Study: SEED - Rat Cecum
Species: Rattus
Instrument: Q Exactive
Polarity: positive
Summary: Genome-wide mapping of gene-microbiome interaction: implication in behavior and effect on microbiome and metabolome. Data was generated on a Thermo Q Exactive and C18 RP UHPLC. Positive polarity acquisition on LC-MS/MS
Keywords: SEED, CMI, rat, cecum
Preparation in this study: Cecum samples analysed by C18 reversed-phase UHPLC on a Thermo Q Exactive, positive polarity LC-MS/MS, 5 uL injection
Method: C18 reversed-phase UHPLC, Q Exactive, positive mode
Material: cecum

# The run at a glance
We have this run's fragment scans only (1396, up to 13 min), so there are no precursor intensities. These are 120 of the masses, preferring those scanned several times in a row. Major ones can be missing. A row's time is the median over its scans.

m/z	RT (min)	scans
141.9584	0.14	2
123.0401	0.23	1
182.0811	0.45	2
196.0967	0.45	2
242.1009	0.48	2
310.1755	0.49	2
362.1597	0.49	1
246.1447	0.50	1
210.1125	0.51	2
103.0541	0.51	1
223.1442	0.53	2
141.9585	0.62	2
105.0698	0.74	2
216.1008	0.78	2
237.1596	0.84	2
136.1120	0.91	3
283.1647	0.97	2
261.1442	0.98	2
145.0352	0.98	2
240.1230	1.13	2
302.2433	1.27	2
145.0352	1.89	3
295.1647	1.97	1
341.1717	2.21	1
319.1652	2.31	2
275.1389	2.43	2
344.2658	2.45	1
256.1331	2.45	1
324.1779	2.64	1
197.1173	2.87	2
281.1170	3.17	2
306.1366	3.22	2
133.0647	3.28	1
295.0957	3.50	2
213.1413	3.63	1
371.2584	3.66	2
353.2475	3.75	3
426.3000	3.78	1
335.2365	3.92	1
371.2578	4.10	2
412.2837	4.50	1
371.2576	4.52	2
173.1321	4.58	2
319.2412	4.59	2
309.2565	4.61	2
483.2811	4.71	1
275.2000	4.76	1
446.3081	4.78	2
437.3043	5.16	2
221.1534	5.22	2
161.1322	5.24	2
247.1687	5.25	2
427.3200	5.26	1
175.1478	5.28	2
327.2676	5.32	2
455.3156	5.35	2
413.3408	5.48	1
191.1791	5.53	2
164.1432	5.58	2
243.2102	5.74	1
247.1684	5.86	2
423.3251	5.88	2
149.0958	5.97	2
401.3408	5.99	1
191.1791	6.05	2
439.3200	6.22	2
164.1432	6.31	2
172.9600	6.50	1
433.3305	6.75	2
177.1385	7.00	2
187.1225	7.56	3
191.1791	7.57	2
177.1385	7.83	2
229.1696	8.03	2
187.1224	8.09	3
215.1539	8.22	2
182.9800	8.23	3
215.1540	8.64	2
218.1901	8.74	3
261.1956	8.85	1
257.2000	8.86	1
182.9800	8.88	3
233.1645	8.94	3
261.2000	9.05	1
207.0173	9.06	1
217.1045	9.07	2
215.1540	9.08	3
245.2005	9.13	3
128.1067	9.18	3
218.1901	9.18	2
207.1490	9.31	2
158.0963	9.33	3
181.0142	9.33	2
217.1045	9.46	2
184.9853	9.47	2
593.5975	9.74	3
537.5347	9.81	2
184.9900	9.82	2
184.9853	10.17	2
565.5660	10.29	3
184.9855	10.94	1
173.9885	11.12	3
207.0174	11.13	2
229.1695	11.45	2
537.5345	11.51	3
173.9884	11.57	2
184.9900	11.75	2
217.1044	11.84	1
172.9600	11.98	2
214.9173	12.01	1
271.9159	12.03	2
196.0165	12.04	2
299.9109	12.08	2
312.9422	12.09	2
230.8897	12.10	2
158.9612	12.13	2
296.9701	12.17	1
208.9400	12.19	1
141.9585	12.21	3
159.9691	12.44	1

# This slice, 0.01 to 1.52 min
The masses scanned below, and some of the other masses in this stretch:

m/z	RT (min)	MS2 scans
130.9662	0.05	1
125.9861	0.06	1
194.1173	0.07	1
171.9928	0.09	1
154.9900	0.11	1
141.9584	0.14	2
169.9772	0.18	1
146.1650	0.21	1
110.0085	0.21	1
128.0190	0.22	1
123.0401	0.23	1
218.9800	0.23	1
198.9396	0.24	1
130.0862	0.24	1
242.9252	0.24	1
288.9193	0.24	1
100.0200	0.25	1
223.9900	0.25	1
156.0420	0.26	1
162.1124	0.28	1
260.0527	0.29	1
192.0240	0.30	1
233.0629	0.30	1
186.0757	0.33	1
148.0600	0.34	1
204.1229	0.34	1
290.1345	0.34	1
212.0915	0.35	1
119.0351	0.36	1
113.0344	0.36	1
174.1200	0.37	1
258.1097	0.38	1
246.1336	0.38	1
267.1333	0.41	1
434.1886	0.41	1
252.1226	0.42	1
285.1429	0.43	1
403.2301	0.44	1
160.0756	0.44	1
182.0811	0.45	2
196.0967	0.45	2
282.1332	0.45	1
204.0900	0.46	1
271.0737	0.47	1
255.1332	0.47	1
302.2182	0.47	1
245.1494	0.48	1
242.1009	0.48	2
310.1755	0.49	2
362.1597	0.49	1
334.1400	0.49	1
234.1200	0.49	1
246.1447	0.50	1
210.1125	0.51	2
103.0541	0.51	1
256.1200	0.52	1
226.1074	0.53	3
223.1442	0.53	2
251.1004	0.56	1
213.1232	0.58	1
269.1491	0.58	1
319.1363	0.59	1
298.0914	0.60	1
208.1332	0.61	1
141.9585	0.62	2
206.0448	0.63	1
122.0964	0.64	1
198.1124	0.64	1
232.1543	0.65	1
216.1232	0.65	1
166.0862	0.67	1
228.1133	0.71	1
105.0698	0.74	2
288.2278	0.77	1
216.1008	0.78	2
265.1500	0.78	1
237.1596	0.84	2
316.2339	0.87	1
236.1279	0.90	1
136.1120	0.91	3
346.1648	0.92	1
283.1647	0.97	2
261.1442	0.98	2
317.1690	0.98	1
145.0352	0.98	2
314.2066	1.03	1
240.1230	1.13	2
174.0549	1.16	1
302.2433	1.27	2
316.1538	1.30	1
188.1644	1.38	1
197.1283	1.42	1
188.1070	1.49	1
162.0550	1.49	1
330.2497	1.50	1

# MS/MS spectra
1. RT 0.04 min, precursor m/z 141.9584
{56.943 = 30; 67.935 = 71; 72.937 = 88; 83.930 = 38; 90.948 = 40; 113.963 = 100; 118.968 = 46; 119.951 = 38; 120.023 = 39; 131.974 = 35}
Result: Reads as inorganic or metal-containing ion.

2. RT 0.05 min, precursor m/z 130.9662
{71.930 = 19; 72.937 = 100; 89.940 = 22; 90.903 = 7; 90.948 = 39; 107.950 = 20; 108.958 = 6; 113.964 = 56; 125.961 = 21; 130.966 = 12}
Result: Reads as inorganic or metal-containing ion.

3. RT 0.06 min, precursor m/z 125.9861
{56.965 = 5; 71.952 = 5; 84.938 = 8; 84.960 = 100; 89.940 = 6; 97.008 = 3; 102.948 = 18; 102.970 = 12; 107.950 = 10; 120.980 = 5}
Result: Reads as inorganic or metal-containing ion.

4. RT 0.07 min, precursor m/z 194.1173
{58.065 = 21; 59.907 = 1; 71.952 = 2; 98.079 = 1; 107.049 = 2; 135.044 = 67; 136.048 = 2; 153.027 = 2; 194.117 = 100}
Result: [M]+ of C11H16NO2; best candidate, uncertain: (4-carboxyphenyl)methyl-trimethylazanium, C[N+](C)(C)Cc1ccc(C(=O)O)cc1.
Candidates for C11H16NO2 [M]+, with the chance of each:
  (4-carboxyphenyl)methyl-trimethylazanium, C[N+](C)(C)Cc1ccc(C(=O)O)cc1 0.58
  (3-carboxyphenyl)methyl-trimethylazanium, C[N+](C)(C)Cc1cccc(C(=O)O)c1 0.06
  something else 0.36
Fragment ions:
  m/z 58.065 C3H8N+ (C8H8O2 lost)
  m/z 135.044 C8H7O2+ (C3H9N lost)
  m/z 194.117 C11H16NO2+ precursor

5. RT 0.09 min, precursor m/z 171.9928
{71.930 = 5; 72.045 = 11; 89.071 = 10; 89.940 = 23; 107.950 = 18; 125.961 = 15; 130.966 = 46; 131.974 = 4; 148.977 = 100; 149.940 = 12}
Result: Reads as inorganic or metal-containing ion.

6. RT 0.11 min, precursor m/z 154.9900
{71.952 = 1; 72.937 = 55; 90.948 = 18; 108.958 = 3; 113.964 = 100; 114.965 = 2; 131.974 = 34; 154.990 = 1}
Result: Reads as inorganic or metal-containing ion.

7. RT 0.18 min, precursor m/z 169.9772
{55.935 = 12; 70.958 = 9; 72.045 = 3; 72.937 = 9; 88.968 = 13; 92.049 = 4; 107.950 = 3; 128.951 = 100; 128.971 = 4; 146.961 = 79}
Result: Reads as inorganic or metal-containing ion.

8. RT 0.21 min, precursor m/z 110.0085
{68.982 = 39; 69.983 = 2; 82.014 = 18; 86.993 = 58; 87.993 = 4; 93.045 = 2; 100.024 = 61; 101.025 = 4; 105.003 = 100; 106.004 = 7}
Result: Reads as magnesium adduct ion (MgC3H4NO2+).

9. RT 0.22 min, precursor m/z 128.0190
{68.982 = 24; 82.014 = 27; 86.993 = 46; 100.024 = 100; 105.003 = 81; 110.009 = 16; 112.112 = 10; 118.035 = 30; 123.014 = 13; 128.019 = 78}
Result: Reads as magnesium adduct ion (MgC3H6NO3+).

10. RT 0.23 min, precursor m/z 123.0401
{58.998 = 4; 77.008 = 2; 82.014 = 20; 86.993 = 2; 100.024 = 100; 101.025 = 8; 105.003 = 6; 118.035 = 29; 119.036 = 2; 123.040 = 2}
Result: Reads as magnesium adduct ion (MgC4H7N2O+).

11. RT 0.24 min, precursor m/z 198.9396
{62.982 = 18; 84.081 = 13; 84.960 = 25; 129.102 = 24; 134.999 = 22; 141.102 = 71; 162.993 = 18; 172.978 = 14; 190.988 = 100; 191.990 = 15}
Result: Unknown.

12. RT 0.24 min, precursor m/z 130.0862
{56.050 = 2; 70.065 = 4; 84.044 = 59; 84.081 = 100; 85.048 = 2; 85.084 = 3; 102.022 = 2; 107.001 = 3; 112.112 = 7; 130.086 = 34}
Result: [M+H]+ of C6H11NO2; best candidate, uncertain: Pipecolic acid, O=C(O)C1CCCCN1. Class: Carboxylic acids and derivatives.
Candidates for C6H11NO2 [M+H]+, with the chance of each:
  Pipecolic acid, O=C(O)C1CCCCN1 0.70
  something else 0.30
Fragment ions:
  m/z 70.065 C4H8N+ (C2H4O2 lost)
  m/z 84.044 C4H6NO+ (C2H6O lost)
  m/z 84.081 C5H10N+ (CH2O2 lost)
  m/z 130.086 C6H12NO2+ precursor

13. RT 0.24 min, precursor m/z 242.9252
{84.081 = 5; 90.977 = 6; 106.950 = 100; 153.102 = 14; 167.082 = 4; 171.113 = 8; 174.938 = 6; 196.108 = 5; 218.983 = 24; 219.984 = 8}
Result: Reads as inorganic or metal-containing ion.

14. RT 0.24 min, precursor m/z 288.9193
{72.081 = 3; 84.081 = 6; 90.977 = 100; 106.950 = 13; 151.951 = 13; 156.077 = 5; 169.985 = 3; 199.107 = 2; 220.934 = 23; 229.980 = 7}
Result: Reads as inorganic or metal-containing ion.

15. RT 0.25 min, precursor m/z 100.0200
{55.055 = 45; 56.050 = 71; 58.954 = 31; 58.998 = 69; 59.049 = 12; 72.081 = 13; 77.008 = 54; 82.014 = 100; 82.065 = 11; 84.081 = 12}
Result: Unassigned.

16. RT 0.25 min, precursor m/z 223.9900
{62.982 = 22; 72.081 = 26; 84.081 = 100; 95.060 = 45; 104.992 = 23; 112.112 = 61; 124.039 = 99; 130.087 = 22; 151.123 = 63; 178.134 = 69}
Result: Not annotated.

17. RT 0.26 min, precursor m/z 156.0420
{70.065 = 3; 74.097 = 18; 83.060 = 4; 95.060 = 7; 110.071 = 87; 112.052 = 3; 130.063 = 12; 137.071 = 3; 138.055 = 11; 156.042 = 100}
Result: Reads as inorganic or metal-containing ion. This scan alone may not settle the call.

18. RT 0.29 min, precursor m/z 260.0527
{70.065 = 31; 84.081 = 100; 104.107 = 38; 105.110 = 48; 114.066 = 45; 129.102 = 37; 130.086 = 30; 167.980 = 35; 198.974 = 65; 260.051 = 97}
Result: Best ion formula, uncertain: C11H11NNaO5+. Another ion of the same compound would help confirm this.

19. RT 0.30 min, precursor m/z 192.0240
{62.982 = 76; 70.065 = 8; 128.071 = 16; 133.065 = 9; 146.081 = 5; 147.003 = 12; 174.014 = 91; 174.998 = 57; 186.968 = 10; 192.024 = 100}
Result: Neutral losses: NH3 to 174.998, H2O to 174.014, CH3NO to 147.003, C5H7NO3 to 62.982.

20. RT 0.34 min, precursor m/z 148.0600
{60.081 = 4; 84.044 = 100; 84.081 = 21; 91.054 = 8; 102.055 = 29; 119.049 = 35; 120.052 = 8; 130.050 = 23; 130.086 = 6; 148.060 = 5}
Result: Best structure, with high confidence: glutamic acid, NC(CCC(=O)O)C(=O)O (C5H9NO4, [M+H]+). Class: Carboxylic acids and derivatives.
Candidates for C5H9NO4 [M+H]+, with the chance of each:
  glutamic acid, NC(CCC(=O)O)C(=O)O 0.94
  something else 0.06
Fragment ions:
  m/z 84.044 C4H6NO+ (CH2O2 + H2O lost)
  m/z 102.055 C4H8NO2+ (CH2O2 lost)
  m/z 130.050 C5H8NO3+ (H2O lost)
  m/z 148.060 C5H10NO4+ precursor

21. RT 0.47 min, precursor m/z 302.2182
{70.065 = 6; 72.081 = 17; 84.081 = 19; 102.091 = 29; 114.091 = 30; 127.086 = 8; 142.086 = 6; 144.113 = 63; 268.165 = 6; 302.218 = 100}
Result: Likely formula C13H27N5O3 ([M+H]+, ion C13H28N5O3+).
Candidates for C13H27N5O3 [M+H]+, with the chance of each:
  CC(=O)NC(C(=O)NC(CO)CCCNC(=N)N)C(C)C (in silico) 0.20
  something else 0.80
Fragment ions:
  m/z 70.065 C4H8N+
  m/z 72.081 C4H10N+
  m/z 84.081 C5H10N+
  m/z 102.091 C5H12NO+
  m/z 114.091 C6H12NO+ (C7H16N4O2 lost)
  m/z 127.086 C6H11N2O+ (C7H17N3O2 lost)
  m/z 142.086 C7H12NO2+ (C6H16N4O lost)
  m/z 144.113 C6H14N3O+ (C7H14N2O2 lost)
  m/z 302.218 C13H28N5O3+ precursor

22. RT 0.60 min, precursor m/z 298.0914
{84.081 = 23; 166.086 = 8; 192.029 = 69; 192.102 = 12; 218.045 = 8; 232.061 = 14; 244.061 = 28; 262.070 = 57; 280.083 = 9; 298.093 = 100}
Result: Likely formula C13H15NO7 ([M+H]+, ion C13H16NO7+).
Fragment ions:
  m/z 84.081 C5H10N+
  m/z 166.086 C9H12NO2+ (C4H4O5 lost)
  m/z 192.029 C9H6NO4+ (C4H10O3 lost)
  m/z 192.102 C11H14NO2+ (C2H2O5 lost)
  m/z 218.045 C11H8NO4+
  m/z 232.061 C12H10NO4+
  m/z 244.061 C13H10NO4+ (3 H2O lost)
  m/z 262.070 C13H12NO5+ (2 H2O lost)
  m/z 298.093 C13H16NO7+ precursor

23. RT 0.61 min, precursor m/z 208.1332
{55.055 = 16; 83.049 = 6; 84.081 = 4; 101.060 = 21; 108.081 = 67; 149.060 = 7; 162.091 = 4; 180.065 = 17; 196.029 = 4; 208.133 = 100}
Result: Composition C12H18NO2+; not identified further.
Fragment ions:
  m/z 55.055 C4H7+ (C8H11NO2 lost)
  m/z 83.049 C5H7O+ (C7H11NO lost)
  m/z 84.081 C5H10N+ (C7H8O2 lost)
  m/z 101.060 C5H9O2+ (C7H9N lost)
  m/z 108.081 C7H10N+ (C5H8O2 lost)
  m/z 149.060 C9H9O2+ (C3H9N lost)
  m/z 162.091 C10H12NO+ (C2H6O lost)
  m/z 208.133 C12H18NO2+ precursor

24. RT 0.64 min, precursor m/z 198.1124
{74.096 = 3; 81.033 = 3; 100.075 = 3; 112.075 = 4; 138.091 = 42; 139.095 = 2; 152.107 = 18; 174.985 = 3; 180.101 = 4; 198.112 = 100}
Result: Composition C10H16NO3+; not identified further.
Fragment ions:
  m/z 74.096 C4H12N+ (C6H4O3 lost)
  m/z 81.033 C5H5O+ (C5H11NO2 lost)
  m/z 100.075 C5H10NO+ (C5H6O2 lost)
  m/z 112.075 C6H10NO+ (C4H6O2 lost)
  m/z 138.091 C8H12NO+ (C2H4O2 lost)
  m/z 152.107 C9H14NO+ (CH2O2 lost)
  m/z 180.101 C10H14NO2+ (H2O lost)
  m/z 198.112 C10H16NO3+ precursor

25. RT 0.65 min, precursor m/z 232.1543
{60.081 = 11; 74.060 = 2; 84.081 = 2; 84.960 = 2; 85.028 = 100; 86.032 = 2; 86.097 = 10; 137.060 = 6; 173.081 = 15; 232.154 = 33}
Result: Lipid: CAR 4:0 (C11H21NO4, [M+H]+).
Fragment ions:
  m/z 60.081 C3H10N+ (C8H12O4 lost)
  m/z 85.028 C4H5O2+ (C7H17NO2 lost)
  m/z 86.097 C5H12N+ (C6H10O4 lost)
  m/z 137.060 C8H9O2+
  m/z 173.081 C8H13O4+ (C3H9N lost)
  m/z 232.154 C11H22NO4+ precursor

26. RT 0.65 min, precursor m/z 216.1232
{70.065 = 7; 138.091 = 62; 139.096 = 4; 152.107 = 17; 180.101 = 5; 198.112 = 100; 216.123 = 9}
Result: Likely formula C10H17NO4 ([M+H]+, ion C10H18NO4+).
Fragment ions:
  m/z 70.065 C4H8N+ (C6H10O4 lost)
  m/z 138.091 C8H12NO+ (C2H6O3 lost)
  m/z 152.107 C9H14NO+ (CH2O2 + H2O lost)
  m/z 180.101 C10H14NO2+ (2 H2O lost)
  m/z 198.112 C10H16NO3+ (H2O lost)
  m/z 216.123 C10H18NO4+ precursor

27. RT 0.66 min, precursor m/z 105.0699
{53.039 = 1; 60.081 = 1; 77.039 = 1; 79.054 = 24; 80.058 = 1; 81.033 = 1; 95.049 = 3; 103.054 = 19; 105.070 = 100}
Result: Composition C8H9+; not identified further.
Fragment ions:
  m/z 53.039 C4H5+ (C4H4 lost)
  m/z 79.054 C6H7+ (C2H2 lost)
  m/z 105.070 C8H9+ precursor

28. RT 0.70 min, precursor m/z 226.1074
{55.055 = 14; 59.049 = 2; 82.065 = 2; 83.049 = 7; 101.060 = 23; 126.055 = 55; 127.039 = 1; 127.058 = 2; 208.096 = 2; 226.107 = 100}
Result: Likely formula C11H15NO4 ([M+H]+, ion C11H16NO4+).
Candidates for C11H15NO4 [M+H]+, with the chance of each:
  5-(3-hydroxy-2-methyl-4-oxo-1-pyridinyl)pentanoic acid, Cc1c(O)c(=O)ccn1CCCCC(=O)O 0.17
  Cc1cc(O)cc(=O)n1CCCCC(=O)O (in silico) 0.06
  something else 0.77
Fragment ions:
  m/z 55.055 C4H7+ (C7H9NO4 lost)
  m/z 59.049 C3H7O+ (C8H9NO3 lost)
  m/z 83.049 C5H7O+ (C6H9NO3 lost)
  m/z 101.060 C5H9O2+ (C6H7NO2 lost)
  m/z 126.055 C6H8NO2+ (C5H8O2 lost)
  m/z 208.096 C11H14NO3+ (H2O lost)
  m/z 226.107 C11H16NO4+ precursor

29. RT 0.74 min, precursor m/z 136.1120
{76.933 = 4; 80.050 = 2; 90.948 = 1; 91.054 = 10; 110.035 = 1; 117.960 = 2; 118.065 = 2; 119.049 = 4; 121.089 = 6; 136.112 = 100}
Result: Composition C9H14N+; not identified further.
Fragment ions:
  m/z 80.050 C5H6N+ (C4H8 lost)
  m/z 91.054 C7H7+ (C2H7N lost)
  m/z 121.089 C8H11N+•
  m/z 136.112 C9H14N+ precursor

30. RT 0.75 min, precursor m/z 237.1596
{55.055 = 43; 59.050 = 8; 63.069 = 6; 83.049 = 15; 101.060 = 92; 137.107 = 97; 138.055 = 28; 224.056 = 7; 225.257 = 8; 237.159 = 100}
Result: Composition C13H21N2O2+; not identified further.
Fragment ions:
  m/z 55.055 C4H7+ (C9H14N2O2 lost)
  m/z 59.050 C3H7O+ (C10H14N2O lost)
  m/z 83.049 C5H7O+ (C8H14N2O lost)
  m/z 101.060 C5H9O2+ (C8H12N2 lost)
  m/z 137.107 C8H13N2+ (C5H8O2 lost)
  m/z 138.055 C7H8NO2+ (C6H13N lost)
  m/z 237.159 C13H21N2O2+ precursor

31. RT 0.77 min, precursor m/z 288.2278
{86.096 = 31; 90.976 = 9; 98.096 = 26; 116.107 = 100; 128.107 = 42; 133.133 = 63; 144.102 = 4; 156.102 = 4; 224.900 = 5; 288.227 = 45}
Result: Likely formula C14H29N3O3 ([M+H]+, ion C14H30N3O3+).
Fragment ions:
  m/z 86.096 C5H12N+
  m/z 98.096 C6H12N+ (C8H18N2O3 lost)
  m/z 116.107 C6H14NO+ (C8H16N2O2 lost)
  m/z 128.107 C7H14NO+ (C7H16N2O2 lost)
  m/z 133.133 C6H17N2O+ (C8H13NO2 lost)
  m/z 144.102 C7H14NO2+ (C7H16N2O lost)
  m/z 156.102 C8H14NO2+ (C6H16N2O lost)
  m/z 288.227 C14H30N3O3+ precursor

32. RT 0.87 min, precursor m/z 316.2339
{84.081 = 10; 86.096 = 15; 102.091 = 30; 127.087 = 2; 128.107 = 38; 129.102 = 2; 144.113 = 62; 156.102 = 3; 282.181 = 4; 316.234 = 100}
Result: Likely formula C14H29N5O3 ([M+H]+, ion C14H30N5O3+). Class: Carboxylic acids and derivatives.
Fragment ions:
  m/z 84.081 C5H10N+
  m/z 86.096 C5H12N+
  m/z 102.091 C5H12NO+
  m/z 128.107 C7H14NO+ (C7H16N4O2 lost)
  m/z 144.113 C6H14N3O+ (C8H16N2O2 lost)
  m/z 156.102 C8H14NO2+ (C6H16N4O lost)
  m/z 316.234 C14H30N5O3+ precursor

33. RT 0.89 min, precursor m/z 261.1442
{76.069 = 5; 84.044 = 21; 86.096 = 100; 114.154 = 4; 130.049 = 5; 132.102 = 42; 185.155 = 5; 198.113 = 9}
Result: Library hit: gamma-Glutamylleucine; C11H20N2O5; [M+H]+; CC(C)CC(NC(=O)CCC(N)C(=O)O)C(=O)O. Regioisomers cannot be ruled out by MS2.
Fragment ions:
  m/z 84.044 C4H6NO+ (C7H15NO4 lost)
  m/z 86.096 C5H12N+ (C6H9NO5 lost)
  m/z 130.049 C5H8NO3+ (C6H13NO2 lost)
  m/z 132.102 C6H14NO2+ (C5H7NO3 lost)
  m/z 198.113 C10H16NO3+ (CH5NO2 lost)

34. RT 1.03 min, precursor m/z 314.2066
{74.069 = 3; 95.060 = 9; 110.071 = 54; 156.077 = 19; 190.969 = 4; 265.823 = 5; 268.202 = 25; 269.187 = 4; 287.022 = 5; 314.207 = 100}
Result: Composition C15H28N3O4+; not identified further.
Fragment ions:
  m/z 95.060 C5H7N2+
  m/z 110.071 C5H8N3+
  m/z 156.077 C6H10N3O2+ (C9H18O2 lost)
  m/z 268.202 C14H26N3O2+ (CH2O2 lost)
  m/z 314.207 C15H28N3O4+ precursor

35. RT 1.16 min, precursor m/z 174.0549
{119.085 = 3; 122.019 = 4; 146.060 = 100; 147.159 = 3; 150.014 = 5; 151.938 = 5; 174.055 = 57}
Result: Composition C10H8NO2+; not identified further.
Candidates, with the chance of each:
  (2-oxo-2,3-dihydro-1H-indol-3-yl)acetic acid, O=C(O)CC1C(O)=Nc2ccccc21 as [M+H-H2O]+ 0.26
  N-Phenylmaleimide, O=C1C=CC(=O)N1c1ccccc1 as [M+H]+ 0.04
  something else 0.70
Fragment ions:
  m/z 146.060 C9H8NO+ (CO lost)
  m/z 174.055 C10H8NO2+ precursor

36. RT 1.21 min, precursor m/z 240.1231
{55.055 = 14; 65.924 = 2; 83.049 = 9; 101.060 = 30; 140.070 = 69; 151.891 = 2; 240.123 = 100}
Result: Composition C12H18NO4+; not identified further.
Candidates for C12H17NO4 [M+H]+, with the chance of each:
  CCc1c(O)c(=O)ccn1CCCCC(=O)O (in silico) 0.17
  something else 0.83
Fragment ions:
  m/z 55.055 C4H7+ (C8H11NO4 lost)
  m/z 83.049 C5H7O+ (C7H11NO3 lost)
  m/z 101.060 C5H9O2+ (C7H9NO2 lost)
  m/z 140.070 C7H10NO2+ (C5H8O2 lost)
  m/z 240.123 C12H18NO4+ precursor

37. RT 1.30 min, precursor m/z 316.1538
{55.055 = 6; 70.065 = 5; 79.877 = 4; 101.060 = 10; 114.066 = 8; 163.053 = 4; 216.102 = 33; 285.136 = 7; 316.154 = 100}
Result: Best ion formula, uncertain: C18H22NO4+.
Fragment ions:
  m/z 55.055 C4H7+
  m/z 70.065 C4H8N+
  m/z 101.060 C5H9O2+
  m/z 216.102 C13H14NO2+ (C5H8O2 lost)
  m/z 285.136 C17H19NO3+•
  m/z 316.154 C18H22NO4+ precursor

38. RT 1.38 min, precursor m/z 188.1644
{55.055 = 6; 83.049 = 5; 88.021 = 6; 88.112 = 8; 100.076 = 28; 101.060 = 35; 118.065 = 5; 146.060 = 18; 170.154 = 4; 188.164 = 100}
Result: Likely formula C10H21NO2 ([M+H]+, ion C10H22NO2+).
Fragment ions:
  m/z 55.055 C4H7+ (C6H15NO2 lost)
  m/z 83.049 C5H7O+
  m/z 88.112 C5H14N+ (C5H8O2 lost)
  m/z 100.076 C5H10NO+ (C5H12O lost)
  m/z 101.060 C5H9O2+ (C5H13N lost)
  m/z 170.154 C10H20NO+ (H2O lost)
  m/z 188.164 C10H22NO2+ precursor

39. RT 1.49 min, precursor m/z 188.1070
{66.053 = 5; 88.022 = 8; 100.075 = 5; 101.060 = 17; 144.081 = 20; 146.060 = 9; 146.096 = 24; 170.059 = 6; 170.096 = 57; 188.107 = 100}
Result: Composition C12H14NO+; not identified further.
Fragment ions:
  m/z 100.075 C5H10NO+ (C7H4 lost)
  m/z 144.081 C10H10N+ (C2H4O lost)
  m/z 146.060 C9H8NO+ (C3H6 lost)
  m/z 146.096 C10H12N+ (C2H2O lost)
  m/z 170.096 C12H12N+ (H2O lost)
  m/z 188.107 C12H14NO+ precursor

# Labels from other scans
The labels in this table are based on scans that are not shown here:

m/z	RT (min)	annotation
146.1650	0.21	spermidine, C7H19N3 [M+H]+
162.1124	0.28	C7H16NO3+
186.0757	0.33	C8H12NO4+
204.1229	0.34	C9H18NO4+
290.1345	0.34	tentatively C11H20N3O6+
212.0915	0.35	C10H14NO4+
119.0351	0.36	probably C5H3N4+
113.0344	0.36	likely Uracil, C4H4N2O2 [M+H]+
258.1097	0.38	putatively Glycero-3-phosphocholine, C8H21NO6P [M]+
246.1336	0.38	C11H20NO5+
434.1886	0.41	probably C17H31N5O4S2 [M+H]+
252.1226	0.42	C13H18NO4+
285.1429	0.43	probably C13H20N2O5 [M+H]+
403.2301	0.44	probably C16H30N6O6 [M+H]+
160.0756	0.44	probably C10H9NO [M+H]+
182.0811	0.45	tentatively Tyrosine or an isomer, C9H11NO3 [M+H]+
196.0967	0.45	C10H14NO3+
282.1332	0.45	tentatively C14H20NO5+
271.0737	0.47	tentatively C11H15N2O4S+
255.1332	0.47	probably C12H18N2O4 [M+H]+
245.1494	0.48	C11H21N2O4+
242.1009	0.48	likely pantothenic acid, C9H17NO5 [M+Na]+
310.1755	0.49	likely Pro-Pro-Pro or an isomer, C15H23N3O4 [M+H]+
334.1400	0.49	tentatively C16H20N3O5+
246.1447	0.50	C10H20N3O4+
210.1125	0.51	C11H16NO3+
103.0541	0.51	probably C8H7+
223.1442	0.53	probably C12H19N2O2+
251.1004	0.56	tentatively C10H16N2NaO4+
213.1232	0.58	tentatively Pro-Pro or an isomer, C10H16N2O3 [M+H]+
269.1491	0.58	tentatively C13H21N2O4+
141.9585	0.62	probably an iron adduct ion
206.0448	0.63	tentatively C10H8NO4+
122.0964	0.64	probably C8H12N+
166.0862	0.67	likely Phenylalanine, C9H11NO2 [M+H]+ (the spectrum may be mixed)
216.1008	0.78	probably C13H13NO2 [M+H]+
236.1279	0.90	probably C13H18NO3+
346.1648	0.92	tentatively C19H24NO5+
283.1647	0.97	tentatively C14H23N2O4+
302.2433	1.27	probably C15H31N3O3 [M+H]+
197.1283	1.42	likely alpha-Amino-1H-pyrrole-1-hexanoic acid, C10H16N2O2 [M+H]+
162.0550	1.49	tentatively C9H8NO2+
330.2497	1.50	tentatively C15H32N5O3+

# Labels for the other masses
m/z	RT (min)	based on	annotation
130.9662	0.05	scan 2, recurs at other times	probably an inorganic or metal-containing ion (perhaps background, or a peak's tail)
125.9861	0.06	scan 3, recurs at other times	probably an inorganic or metal-containing ion (perhaps background, or a peak's tail)
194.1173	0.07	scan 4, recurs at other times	tentatively (4-carboxyphenyl)methyl-trimethylazanium, C11H16NO2 [M]+, usually a lab contaminant (perhaps background, or a peak's tail)
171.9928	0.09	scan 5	probably an inorganic or metal-containing ion
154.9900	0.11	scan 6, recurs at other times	probably an inorganic or metal-containing ion (perhaps background, or a peak's tail)
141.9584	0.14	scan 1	probably an inorganic or metal-containing ion
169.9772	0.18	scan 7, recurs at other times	probably an inorganic or metal-containing ion (perhaps background, or a peak's tail)
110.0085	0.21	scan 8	probably a magnesium adduct ion
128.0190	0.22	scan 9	probably a magnesium adduct ion
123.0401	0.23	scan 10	probably a magnesium adduct ion
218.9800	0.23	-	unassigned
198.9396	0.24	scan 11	unassigned
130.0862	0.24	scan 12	tentatively Pipecolic acid, C6H11NO2 [M+H]+
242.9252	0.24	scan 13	probably an inorganic or metal-containing ion
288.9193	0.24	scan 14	probably an inorganic or metal-containing ion
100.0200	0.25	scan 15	unassigned
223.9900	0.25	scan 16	unassigned
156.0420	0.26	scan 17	probably an inorganic or metal-containing ion
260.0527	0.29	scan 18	tentatively C11H11NNaO5+
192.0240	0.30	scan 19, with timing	probably [M+2Na-H]+ of the molecule that gives 148.0600 (glutamic acid)
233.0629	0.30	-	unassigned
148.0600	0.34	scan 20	glutamic acid, C5H9NO4 [M+H]+
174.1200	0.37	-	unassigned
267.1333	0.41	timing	probably [M+H-H2O]+ of the molecule that gives 285.1429 (C13H20N2O5)
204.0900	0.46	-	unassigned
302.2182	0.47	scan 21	probably C13H27N5O3 [M+H]+
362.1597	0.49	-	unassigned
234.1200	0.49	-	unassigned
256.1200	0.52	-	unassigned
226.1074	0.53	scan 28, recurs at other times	probably C11H15NO4 [M+H]+ (perhaps background, or a peak's tail)
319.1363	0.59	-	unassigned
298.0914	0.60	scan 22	probably C13H15NO7 [M+H]+
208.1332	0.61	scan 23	C12H18NO2+
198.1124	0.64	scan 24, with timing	probably [M+H-H2O]+ of the molecule that gives 216.1232 (C10H17NO4)
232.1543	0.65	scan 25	CAR 4:0, C11H21NO4 [M+H]+
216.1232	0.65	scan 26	probably C10H17NO4 [M+H]+
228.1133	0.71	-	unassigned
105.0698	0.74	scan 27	C8H9+
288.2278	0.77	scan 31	probably C14H29N3O3 [M+H]+
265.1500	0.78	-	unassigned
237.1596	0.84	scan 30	C13H21N2O2+
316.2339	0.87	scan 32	probably C14H29N5O3 [M+H]+
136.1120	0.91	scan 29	C9H14N+
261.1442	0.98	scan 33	putatively gamma-Glutamylleucine or an isomer, C11H20N2O5 [M+H]+
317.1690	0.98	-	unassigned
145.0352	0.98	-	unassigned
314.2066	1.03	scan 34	C15H28N3O4+
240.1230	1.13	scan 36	C12H18NO4+
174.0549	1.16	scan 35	C10H8NO2+
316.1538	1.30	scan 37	tentatively C18H22NO4+
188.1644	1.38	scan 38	probably C10H21NO2 [M+H]+
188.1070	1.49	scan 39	C12H14NO+

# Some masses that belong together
- At 0.34 min, 2 masses probably come from one molecule, glutamic acid (C5H9NO4): 148.0600 [M+H]+ and 192.0240 [M+2Na-H]+.
- At 0.43 min, 2 masses probably come from one molecule, C13H20N2O5: 285.1429 [M+H]+ and 267.1333 [M+H-H2O]+.
- At 0.65 min, 2 masses probably come from one molecule, C10H17NO4: 216.1232 [M+H]+ and 198.1124 [M+H-H2O]+.